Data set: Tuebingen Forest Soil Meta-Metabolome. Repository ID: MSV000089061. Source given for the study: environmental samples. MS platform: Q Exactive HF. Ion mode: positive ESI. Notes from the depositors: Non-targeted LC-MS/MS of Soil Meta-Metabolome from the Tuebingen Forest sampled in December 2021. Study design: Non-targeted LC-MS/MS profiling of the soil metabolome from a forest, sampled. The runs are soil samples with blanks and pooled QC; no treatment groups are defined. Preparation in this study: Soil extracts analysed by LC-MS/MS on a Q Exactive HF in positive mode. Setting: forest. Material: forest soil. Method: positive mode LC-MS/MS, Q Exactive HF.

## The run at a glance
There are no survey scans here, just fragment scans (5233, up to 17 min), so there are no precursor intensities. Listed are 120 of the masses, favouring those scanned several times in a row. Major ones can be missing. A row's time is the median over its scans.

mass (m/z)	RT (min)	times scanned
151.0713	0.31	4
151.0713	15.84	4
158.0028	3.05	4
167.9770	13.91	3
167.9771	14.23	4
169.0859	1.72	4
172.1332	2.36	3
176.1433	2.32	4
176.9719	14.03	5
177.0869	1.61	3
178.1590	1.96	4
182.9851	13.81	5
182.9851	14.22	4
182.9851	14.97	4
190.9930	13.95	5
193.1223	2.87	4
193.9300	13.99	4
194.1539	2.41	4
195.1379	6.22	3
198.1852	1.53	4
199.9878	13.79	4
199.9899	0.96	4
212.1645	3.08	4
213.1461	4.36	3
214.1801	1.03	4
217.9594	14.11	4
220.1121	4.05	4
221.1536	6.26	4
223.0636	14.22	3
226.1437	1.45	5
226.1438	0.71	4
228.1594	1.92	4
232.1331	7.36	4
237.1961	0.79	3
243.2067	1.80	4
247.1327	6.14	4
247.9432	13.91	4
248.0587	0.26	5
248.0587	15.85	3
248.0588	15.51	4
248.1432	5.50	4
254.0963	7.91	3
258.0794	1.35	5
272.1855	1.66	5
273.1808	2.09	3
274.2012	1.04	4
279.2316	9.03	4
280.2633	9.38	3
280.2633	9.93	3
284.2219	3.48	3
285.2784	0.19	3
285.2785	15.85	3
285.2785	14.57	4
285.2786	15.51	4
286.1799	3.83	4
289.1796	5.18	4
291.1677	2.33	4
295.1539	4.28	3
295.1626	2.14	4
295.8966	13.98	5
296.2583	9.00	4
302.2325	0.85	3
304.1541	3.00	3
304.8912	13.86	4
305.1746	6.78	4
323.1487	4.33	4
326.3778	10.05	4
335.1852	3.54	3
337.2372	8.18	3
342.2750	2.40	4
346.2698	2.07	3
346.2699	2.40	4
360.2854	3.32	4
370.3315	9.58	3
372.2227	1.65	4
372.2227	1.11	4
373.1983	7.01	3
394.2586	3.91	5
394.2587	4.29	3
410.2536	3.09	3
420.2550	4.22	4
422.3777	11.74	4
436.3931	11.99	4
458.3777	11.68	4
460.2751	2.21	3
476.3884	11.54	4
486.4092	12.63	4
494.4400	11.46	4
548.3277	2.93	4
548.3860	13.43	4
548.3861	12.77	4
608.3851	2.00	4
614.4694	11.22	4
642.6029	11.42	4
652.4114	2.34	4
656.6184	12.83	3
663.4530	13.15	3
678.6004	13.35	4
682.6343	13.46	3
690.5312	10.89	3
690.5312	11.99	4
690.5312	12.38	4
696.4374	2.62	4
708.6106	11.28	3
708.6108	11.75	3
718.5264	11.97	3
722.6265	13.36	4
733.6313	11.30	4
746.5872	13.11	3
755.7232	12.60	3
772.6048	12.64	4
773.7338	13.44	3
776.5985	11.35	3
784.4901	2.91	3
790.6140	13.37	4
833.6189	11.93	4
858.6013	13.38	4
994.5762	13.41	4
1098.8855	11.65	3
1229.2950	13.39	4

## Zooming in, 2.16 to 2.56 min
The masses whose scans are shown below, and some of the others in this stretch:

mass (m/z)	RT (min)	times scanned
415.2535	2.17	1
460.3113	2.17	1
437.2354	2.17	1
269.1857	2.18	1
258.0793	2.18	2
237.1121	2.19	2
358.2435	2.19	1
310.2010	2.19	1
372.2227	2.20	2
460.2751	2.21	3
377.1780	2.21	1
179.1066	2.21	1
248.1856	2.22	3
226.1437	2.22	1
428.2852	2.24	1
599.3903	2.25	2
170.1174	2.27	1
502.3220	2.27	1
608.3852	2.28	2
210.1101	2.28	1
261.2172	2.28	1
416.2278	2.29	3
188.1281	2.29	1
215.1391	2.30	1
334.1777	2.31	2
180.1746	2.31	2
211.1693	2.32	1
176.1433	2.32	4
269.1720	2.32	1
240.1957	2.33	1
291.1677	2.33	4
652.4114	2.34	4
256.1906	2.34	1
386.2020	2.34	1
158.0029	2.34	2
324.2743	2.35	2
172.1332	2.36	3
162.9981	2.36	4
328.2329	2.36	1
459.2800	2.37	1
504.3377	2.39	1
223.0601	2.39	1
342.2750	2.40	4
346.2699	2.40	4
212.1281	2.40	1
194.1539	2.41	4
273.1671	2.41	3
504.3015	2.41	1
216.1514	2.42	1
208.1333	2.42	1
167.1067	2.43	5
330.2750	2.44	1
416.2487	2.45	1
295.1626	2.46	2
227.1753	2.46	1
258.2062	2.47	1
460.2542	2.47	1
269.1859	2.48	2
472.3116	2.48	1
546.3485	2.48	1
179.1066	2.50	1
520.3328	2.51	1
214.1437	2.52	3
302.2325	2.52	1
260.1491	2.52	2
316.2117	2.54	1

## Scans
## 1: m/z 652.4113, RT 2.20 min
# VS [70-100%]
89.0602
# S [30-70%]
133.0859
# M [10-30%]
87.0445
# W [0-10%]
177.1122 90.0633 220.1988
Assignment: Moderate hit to HO-PEG14-OH, OCCOCCOCCOCCOCCOCCOCCOCCOCCOCCOCCOCCOCCOCCO; C28H58O15 as [M+NH4]+. The formula is firmer than the structure.
Peak formulas, by exact mass: 87.0445 C4H7O2+ | 89.0602 C4H9O2+ | 177.1122 C8H17O4+

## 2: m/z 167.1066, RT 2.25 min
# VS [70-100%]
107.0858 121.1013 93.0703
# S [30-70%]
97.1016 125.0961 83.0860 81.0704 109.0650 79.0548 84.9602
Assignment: The ion is C10H15O2+. Estimated probability 1.00.
Peak formulas, by exact mass: 79.0548 C6H7+ | 81.0704 C6H9+ | 83.0860 C6H11+ | 93.0703 C7H9+ | 97.1016 C7H13+ | 107.0858 C8H11+ | 109.0650 C7H9O+ | 125.0961 C8H13O+

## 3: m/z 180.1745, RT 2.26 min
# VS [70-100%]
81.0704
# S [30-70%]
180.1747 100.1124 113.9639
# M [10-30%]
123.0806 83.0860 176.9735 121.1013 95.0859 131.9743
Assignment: Ion C12H22N+, likely [M+H]+ of C12H21N; structure open. Estimated probability 0.98.
Peak formulas, by exact mass: 81.0704 C6H9+ | 83.0860 C6H11+ | 95.0859 C7H11+ | 100.1124 C6H14N+ | 180.1747 C12H22N+ (precursor)

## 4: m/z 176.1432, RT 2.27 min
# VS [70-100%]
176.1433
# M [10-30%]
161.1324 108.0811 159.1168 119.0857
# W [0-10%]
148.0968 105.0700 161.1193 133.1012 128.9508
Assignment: The ion is C12H18N+. Estimated probability 0.99.
Peak formulas, by exact mass: 105.0700 C8H9+ | 108.0811 C7H10N+ | 119.0857 C9H11+ | 161.1193 C11H15N+• | 176.1433 C12H18N+ (precursor)

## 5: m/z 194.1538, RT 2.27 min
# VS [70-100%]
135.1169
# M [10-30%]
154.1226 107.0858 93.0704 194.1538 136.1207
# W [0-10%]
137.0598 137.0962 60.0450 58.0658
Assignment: The ion is C12H20NO+. Estimated probability 0.99.
Peak formulas, by exact mass: 58.0658 C3H8N+ | 60.0450 C2H6NO+ | 93.0704 C7H9+ | 107.0858 C8H11+ | 135.1169 C10H15+ | 137.0962 C9H13O+ | 154.1226 C9H16NO+ | 194.1538 C12H20NO+ (precursor)

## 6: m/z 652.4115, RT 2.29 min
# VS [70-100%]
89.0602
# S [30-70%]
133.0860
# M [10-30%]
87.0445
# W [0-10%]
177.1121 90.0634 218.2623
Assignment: Level 3: C28H58O15 | [M+NH4]+ | HO-PEG14-OH or isomer | OCCOCCOCCOCCOCCOCCOCCOCCOCCOCCOCCOCCOCCOCCO.
Peak formulas, by exact mass: 87.0445 C4H7O2+ | 89.0602 C4H9O2+ | 177.1121 C8H17O4+

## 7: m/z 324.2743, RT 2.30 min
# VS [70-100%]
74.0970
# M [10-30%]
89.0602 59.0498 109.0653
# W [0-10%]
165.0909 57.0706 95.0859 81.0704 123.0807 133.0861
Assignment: By mass alone: 123.0807 C8H11O+, 109.0653 C7H9O+, 95.0859 C7H11+, 89.0602 C4H9O2+, 81.0704 C6H9+.

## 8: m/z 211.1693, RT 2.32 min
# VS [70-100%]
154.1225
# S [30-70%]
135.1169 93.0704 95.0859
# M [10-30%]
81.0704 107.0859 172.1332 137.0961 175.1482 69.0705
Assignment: Ion C13H23O2+, likely [M+H]+ of C13H22O2; structure open. Estimated probability 0.95.
Peak formulas, by exact mass: 69.0705 C5H9+ | 81.0704 C6H9+ | 93.0704 C7H9+ | 95.0859 C7H11+ | 107.0859 C8H11+ | 135.1169 C10H15+ | 137.0961 C9H13O+ | 175.1482 C13H19+

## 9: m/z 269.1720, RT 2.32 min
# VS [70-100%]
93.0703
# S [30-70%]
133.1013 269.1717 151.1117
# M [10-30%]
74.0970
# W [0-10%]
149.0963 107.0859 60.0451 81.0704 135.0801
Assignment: By mass alone: 74.0970 C4H12N+.

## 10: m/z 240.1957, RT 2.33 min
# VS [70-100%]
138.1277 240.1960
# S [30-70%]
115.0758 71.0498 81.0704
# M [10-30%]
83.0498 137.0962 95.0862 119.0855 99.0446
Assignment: The ion is C14H26NO2+. Estimated probability 0.97.
Peak formulas, by exact mass: 71.0498 C4H7O+ | 81.0704 C6H9+ | 83.0498 C5H7O+ | 95.0862 C7H11+ | 99.0446 C5H7O2+ | 115.0758 C6H11O2+ | 119.0855 C9H11+ | 137.0962 C9H13O+ | 240.1960 C14H26NO2+ (precursor)

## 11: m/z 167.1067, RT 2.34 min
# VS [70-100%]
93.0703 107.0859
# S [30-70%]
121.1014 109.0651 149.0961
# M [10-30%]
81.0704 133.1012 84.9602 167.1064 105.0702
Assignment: The ion is C10H15O2+. Estimated probability 1.00.
Peak formulas, by exact mass: 81.0704 C6H9+ | 93.0703 C7H9+ | 105.0702 C8H9+ | 107.0859 C8H11+ | 109.0651 C7H9O+ | 149.0961 C10H13O+ | 167.1064 C10H15O2+ (precursor)

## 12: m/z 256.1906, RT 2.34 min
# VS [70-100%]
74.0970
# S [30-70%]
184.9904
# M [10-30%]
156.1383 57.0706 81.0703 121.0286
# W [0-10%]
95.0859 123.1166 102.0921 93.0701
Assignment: The ion is C14H26NO3+. Estimated probability 0.99.
Peak formulas, by exact mass: 57.0706 C4H9+ | 81.0703 C6H9+ | 93.0701 C7H9+ | 95.0859 C7H11+ | 121.0286 C7H5O2+ | 123.1166 C9H15+ | 156.1383 C9H18NO+

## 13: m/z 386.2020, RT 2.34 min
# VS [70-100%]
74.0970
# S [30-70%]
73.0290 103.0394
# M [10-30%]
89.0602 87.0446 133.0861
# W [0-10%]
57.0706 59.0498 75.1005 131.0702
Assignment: By mass alone: 103.0394 C4H7O3+, 89.0602 C4H9O2+, 87.0446 C4H7O2+.

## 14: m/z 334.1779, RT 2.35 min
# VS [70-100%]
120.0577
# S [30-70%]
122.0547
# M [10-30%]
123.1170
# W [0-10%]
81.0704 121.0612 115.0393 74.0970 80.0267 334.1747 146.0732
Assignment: Ion C16H29ClNO4+, likely [M+H]+ of C16H28ClNO4; structure open. A better scan would help confirm this. Estimated probability 0.71.
Peak formulas, by exact mass: 74.0970 C4H12N+ | 81.0704 C6H9+ | 115.0393 C5H7O3+ | 120.0577 C5H11ClN+ | 123.1170 C9H15+ | 334.1747 C16H29ClNO4+ (precursor)
Structure candidates for C16H28ClNO4 [M+H]+, most likely first: CC1(C)CC(OC(=O)CCCC(=O)O)CC(C)(C)N1CCCl (in silico) 0.10 | something else 0.90

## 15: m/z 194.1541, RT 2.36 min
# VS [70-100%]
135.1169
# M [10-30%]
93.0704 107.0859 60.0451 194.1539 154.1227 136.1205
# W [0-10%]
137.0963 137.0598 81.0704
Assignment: The ion is C12H20NO+. Estimated probability 0.99.
Peak formulas, by exact mass: 60.0451 C2H6NO+ | 81.0704 C6H9+ | 93.0704 C7H9+ | 107.0859 C8H11+ | 135.1169 C10H15+ | 137.0963 C9H13O+ | 154.1227 C9H16NO+ | 194.1539 C12H20NO+ (precursor)

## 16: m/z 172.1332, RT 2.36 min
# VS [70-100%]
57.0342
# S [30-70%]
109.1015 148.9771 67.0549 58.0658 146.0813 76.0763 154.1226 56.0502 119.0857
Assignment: The ion is C9H18NO2+. Estimated probability 1.00.
Peak formulas, by exact mass: 57.0342 C3H5O+ | 67.0549 C5H7+ | 109.1015 C8H13+ | 119.0857 C9H11+ | 154.1226 C9H16NO+

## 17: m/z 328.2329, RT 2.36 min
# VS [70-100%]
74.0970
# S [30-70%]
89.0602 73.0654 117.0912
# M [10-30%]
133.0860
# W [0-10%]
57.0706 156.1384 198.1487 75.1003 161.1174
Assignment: The ion is C14H34NO7+. Estimated probability 0.99. Class: Organooxygen compounds.
Peak formulas, by exact mass: 57.0706 C4H9+ | 73.0654 C4H9O+ | 89.0602 C4H9O2+ | 117.0912 C6H13O2+ | 156.1384 C9H18NO+ | 161.1174 C8H17O3+ | 198.1487 C11H20NO2+

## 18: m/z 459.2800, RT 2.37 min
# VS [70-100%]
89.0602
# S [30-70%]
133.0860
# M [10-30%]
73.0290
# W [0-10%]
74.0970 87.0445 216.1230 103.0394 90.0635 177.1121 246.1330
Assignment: Likely decaethylene glycol, OCCOCCOCCOCCOCCOCCOCCOCCOCCOCCO (C20H42O11, [M+H]+). Estimated probability 0.89.
Peak formulas, by exact mass: 73.0290 C3H5O2+ | 87.0445 C4H7O2+ | 89.0602 C4H9O2+ from *CCOCCO | 103.0394 C4H7O3+ | 177.1121 C8H17O4+ from *CCOCCOCCOCCO
Structure candidates for C20H42O11 [M+H]+, most likely first: decaethylene glycol, OCCOCCOCCOCCOCCOCCOCCOCCOCCOCCO 0.89 | something else 0.11

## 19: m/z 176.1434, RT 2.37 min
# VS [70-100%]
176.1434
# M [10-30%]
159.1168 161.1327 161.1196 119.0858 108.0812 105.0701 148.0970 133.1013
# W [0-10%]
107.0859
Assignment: The ion is C12H18N+. Estimated probability 0.99.
Peak formulas, by exact mass: 105.0701 C8H9+ | 107.0859 C8H11+ | 108.0812 C7H10N+ | 119.0858 C9H11+ | 161.1196 C11H15N+• | 176.1434 C12H18N+ (precursor)

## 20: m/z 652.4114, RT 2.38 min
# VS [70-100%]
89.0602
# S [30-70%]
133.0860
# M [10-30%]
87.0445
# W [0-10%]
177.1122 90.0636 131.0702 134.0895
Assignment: Tentative: HO-PEG14-OH (C28H58O15, [M+NH4]+), OCCOCCOCCOCCOCCOCCOCCOCCOCCOCCOCCOCCOCCOCCO, or a close isomer.
Peak formulas, by exact mass: 87.0445 C4H7O2+ | 89.0602 C4H9O2+ | 131.0702 C6H11O3+ | 177.1122 C8H17O4+

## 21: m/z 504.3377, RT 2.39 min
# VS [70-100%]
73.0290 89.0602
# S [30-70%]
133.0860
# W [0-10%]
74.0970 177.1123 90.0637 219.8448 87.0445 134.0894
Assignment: Tentative composition C22H50NO11+. This spectrum alone may not be enough to confirm it. Estimated probability 0.69.
Peak formulas, by exact mass: 73.0290 C3H5O2+ | 87.0445 C4H7O2+ | 89.0602 C4H9O2+ | 177.1123 C8H17O4+

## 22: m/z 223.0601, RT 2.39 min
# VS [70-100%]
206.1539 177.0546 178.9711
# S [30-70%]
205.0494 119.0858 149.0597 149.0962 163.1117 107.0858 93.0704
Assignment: The ion is C11H11O5+.

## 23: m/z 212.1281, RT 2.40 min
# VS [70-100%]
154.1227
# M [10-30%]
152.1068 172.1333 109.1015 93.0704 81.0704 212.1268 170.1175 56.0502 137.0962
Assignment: The ion is C11H18NO3+. Another ion of the same compound would help confirm this. Estimated probability 0.96.
Peak formulas, by exact mass: 56.0502 C3H6N+ | 81.0704 C6H9+ | 93.0704 C7H9+ | 109.1015 C8H13+ | 137.0962 C9H13O+ | 152.1068 C9H14NO+ | 154.1227 C9H16NO+ | 170.1175 C9H16NO2+ | 212.1268 C11H18NO3+ (precursor)

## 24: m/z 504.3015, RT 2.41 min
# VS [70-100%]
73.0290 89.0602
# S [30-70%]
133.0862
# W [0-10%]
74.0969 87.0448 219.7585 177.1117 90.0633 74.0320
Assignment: Ion C21H46NO12+, likely [M+NH4]+ of C21H42O12; structure open. Estimated probability 0.92. Class: Carboxylic acids and derivatives.
Peak formulas, by exact mass: 73.0290 C3H5O2+ | 87.0448 C4H7O2+ | 89.0602 C4H9O2+ | 177.1117 C8H17O4+

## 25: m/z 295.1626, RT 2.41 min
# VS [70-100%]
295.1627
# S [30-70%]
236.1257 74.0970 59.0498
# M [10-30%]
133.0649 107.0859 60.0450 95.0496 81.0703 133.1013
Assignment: The ion is C13H24N2NaO4+. Another ion of the same compound would help confirm this. Estimated probability 0.96.
Peak formulas, by exact mass: 59.0498 C3H7O+ | 60.0450 C2H6NO+ | 74.0970 C4H12N+ | 81.0703 C6H9+ | 95.0496 C6H7O+ | 107.0859 C8H11+ | 133.0649 C9H9O+ | 236.1257 C11H19NNaO3+ | 295.1627 C13H24N2NaO4+ (precursor)

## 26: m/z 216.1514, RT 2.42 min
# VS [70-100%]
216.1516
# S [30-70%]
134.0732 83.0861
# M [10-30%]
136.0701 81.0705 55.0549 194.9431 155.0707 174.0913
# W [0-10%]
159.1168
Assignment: Ion C12H23ClN+, likely [M+H]+ of C12H22ClN; structure open. This spectrum alone may not be enough to confirm it. Estimated probability 0.70.
Peak formulas, by exact mass: 55.0549 C4H7+ | 81.0705 C6H9+ | 83.0861 C6H11+ | 134.0732 C6H13ClN+ | 216.1516 C12H23ClN+ (precursor)
Structure candidates for C12H22ClN [M+H]+, most likely first: 2-chloro-N-cyclohexylcyclohexan-1-amine, ClC1CCCCC1NC1CCCCC1 0.26 | 4-chloro-N-cyclohexylcyclohexan-1-amine, ClC1CCC(NC2CCCCC2)CC1 0.04 | N-[(3-chlorocyclopentyl)methyl]cyclohexanamine, ClC1CCC(CNC2CCCCC2)C1 0.04 | N-[(2-chlorocyclopentyl)methyl]cyclohexanamine, ClC1CCCC1CNC1CCCCC1 0.03 | something else 0.63

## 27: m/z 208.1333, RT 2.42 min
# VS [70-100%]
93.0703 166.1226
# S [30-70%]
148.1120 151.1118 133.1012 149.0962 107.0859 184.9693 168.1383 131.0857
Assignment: The ion is C12H18NO2+. Estimated probability 0.93.
Peak formulas, by exact mass: 93.0703 C7H9+ | 107.0859 C8H11+ | 148.1120 C10H14N+ | 149.0962 C10H13O+ | 151.1118 C10H15O+ | 166.1226 C10H16NO+

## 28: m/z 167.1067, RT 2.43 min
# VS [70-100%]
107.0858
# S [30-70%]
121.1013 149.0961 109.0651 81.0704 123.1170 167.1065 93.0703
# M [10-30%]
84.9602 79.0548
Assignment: The ion is C10H15O2+. Estimated probability 1.00.
Peak formulas, by exact mass: 79.0548 C6H7+ | 81.0704 C6H9+ | 93.0703 C7H9+ | 107.0858 C8H11+ | 109.0651 C7H9O+ | 123.1170 C9H15+ | 149.0961 C10H13O+ | 167.1065 C10H15O2+ (precursor)

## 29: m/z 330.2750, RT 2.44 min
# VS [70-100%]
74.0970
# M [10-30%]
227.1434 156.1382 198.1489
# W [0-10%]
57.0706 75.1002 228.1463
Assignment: Formula candidates: C17H36N3O3+ 0.33. By mass alone: 156.1382 C9H18NO+, 74.0970 C4H12N+.

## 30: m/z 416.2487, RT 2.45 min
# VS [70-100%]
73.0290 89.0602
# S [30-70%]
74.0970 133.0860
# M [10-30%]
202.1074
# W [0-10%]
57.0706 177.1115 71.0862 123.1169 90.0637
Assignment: Tentative composition C17H38NO10+. Estimated probability 0.52.
Peak formulas, by exact mass: 57.0706 C4H9+ | 71.0862 C5H11+ | 73.0290 C3H5O2+ | 89.0602 C4H9O2+ | 123.1169 C9H15+ | 177.1115 C8H17O4+ | 202.1074 C9H16NO4+

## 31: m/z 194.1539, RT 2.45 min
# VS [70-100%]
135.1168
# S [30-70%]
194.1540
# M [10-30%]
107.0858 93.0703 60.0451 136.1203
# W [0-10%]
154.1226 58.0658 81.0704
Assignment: The ion is C12H20NO+. Estimated probability 0.99.
Peak formulas, by exact mass: 60.0451 C2H6NO+ | 93.0703 C7H9+ | 107.0858 C8H11+ | 135.1168 C10H15+ | 154.1226 C9H16NO+ | 194.1540 C12H20NO+ (precursor)

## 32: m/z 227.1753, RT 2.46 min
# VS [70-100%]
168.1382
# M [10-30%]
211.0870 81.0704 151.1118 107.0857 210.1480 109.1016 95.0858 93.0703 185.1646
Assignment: The ion is C12H23N2O2+. Estimated probability 0.97.
Peak formulas, by exact mass: 81.0704 C6H9+ | 93.0703 C7H9+ | 95.0858 C7H11+ | 107.0857 C8H11+ | 109.1016 C8H13+ | 151.1118 C10H15O+ | 168.1382 C10H18NO+ | 185.1646 C10H21N2O+

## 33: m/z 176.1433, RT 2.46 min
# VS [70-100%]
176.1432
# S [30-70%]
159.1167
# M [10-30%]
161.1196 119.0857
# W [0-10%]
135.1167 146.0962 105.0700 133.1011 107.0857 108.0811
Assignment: The ion is C12H18N+. Estimated probability 0.99.
Peak formulas, by exact mass: 105.0700 C8H9+ | 107.0857 C8H11+ | 108.0811 C7H10N+ | 119.0857 C9H11+ | 135.1167 C10H15+ | 146.0962 C10H12N+ | 161.1196 C11H15N+• | 176.1432 C12H18N+ (precursor)

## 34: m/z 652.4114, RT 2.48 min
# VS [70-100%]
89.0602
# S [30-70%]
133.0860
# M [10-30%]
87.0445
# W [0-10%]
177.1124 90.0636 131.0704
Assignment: C28H58O15, [M+NH4]+: HO-PEG14-OH or an isomer (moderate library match). C(O)COCCOCCOCCOCCOCCOCCOCCOCCOCCOCCOCCOCCOCCO.
Peak formulas, by exact mass: 87.0445 C4H7O2+ | 89.0602 C4H9O2+ | 131.0704 C6H11O3+ | 177.1124 C8H17O4+

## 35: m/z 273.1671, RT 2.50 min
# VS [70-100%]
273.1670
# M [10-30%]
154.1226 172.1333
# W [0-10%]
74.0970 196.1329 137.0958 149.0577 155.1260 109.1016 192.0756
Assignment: Tentative composition C12H26NaO5+. Another ion of the same compound would help confirm this.

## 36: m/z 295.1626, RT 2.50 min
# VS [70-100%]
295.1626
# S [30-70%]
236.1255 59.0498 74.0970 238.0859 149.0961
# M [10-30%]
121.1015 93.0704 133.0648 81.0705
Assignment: The ion is C13H24N2NaO4+. Another ion of the same compound would help confirm this. Estimated probability 0.96.
Peak formulas, by exact mass: 59.0498 C3H7O+ | 74.0970 C4H12N+ | 81.0705 C6H9+ | 93.0704 C7H9+ | 133.0648 C9H9O+ | 149.0961 C10H13O+ | 236.1255 C11H19NNaO3+ | 295.1626 C13H24N2NaO4+ (precursor)

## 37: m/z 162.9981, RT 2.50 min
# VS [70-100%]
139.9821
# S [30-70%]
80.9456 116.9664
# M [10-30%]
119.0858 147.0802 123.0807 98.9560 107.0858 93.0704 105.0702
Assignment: Likely inorganic or metal-containing ion. A better scan would help confirm this. Estimated probability 0.78.

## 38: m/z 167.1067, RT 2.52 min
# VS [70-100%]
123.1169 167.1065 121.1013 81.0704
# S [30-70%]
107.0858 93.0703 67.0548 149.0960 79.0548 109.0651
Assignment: The ion is C10H15O2+. Estimated probability 1.00.
Peak formulas, by exact mass: 67.0548 C5H7+ | 79.0548 C6H7+ | 81.0704 C6H9+ | 93.0703 C7H9+ | 107.0858 C8H11+ | 109.0651 C7H9O+ | 123.1169 C9H15+ | 149.0960 C10H13O+ | 167.1065 C10H15O2+ (precursor)

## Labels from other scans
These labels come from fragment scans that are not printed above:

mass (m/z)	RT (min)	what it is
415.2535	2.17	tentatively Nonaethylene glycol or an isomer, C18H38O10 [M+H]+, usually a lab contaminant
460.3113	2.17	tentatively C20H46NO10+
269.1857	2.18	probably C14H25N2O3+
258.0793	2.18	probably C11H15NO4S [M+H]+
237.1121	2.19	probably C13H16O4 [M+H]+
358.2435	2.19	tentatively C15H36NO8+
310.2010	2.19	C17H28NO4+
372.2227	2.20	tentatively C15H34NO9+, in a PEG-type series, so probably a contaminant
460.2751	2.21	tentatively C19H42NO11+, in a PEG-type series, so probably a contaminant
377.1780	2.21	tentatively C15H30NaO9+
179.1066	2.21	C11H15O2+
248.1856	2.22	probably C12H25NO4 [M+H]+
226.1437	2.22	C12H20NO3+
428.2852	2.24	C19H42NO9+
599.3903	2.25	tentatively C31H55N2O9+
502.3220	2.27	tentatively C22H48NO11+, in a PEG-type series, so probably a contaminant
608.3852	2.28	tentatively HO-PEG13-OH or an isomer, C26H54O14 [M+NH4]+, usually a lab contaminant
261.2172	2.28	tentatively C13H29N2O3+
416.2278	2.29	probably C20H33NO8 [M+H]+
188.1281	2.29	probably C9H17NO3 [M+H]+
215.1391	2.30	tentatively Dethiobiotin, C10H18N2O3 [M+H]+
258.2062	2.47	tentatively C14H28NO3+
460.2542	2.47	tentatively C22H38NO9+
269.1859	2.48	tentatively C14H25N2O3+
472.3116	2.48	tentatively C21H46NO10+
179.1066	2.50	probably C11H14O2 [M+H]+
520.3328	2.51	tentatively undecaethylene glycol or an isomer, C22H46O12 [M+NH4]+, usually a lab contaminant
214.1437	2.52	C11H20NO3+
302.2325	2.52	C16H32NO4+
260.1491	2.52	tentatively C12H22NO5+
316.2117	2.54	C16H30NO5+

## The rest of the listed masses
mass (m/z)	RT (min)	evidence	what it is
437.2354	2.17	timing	probably [M+Na]+ of the molecule that gives 415.2535 (tentatively Nonaethylene glycol or an isomer), usually a lab contaminant
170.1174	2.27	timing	probably [M+H-H2O]+ of the molecule that gives 188.1281 (C9H17NO3)
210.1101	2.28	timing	probably [M+Na]+ of the molecule that gives 188.1281 (C9H17NO3)
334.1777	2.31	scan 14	probably C16H28ClNO4 [M+H]+
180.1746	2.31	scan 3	probably C12H21N [M+H]+
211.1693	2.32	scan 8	probably C13H22O2 [M+H]+
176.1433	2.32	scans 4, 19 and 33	C12H18N+
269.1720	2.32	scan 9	unknown
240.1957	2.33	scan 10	C14H26NO2+
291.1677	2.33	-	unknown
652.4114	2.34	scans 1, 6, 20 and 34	tentatively HO-PEG14-OH or an isomer, C28H58O15 [M+NH4]+, usually a lab contaminant
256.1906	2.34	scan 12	C14H26NO3+
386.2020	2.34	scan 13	unknown
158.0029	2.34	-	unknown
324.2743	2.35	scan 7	unknown
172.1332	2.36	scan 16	C9H18NO2+
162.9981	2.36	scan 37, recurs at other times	probably an inorganic or metal-containing ion (perhaps background, or a peak's tail)
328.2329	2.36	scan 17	C14H34NO7+
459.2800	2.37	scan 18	likely decaethylene glycol, C20H42O11 [M+H]+, usually a lab contaminant
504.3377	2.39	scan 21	tentatively C22H50NO11+
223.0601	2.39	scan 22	probably C11H11O5+
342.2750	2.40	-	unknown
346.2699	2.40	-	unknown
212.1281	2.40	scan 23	probably C11H18NO3+
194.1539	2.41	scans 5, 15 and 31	C12H20NO+
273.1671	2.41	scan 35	tentatively C12H26NaO5+
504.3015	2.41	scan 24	probably C21H42O12 [M+NH4]+, in a PEG-type series, so probably a contaminant
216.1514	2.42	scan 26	probably C12H22ClN [M+H]+
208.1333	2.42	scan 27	C12H18NO2+
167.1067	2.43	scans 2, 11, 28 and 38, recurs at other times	C10H15O2+ (perhaps background, or a peak's tail)
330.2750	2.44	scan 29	unknown
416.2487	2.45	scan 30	tentatively C17H38NO10+
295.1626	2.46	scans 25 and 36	probably C13H24N2NaO4+
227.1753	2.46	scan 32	C12H23N2O2+
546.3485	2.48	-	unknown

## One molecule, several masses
- At 2.17 min, 2 masses probably come from one molecule, tentatively Nonaethylene glycol or an isomer (C18H38O10), usually a lab contaminant: 415.2535 [M+H]+ and 437.2354 [M+Na]+.
- At 2.29 min, 3 masses probably come from one molecule, C9H17NO3: 188.1281 [M+H]+, 210.1101 [M+Na]+ and 170.1174 [M+H-H2O]+.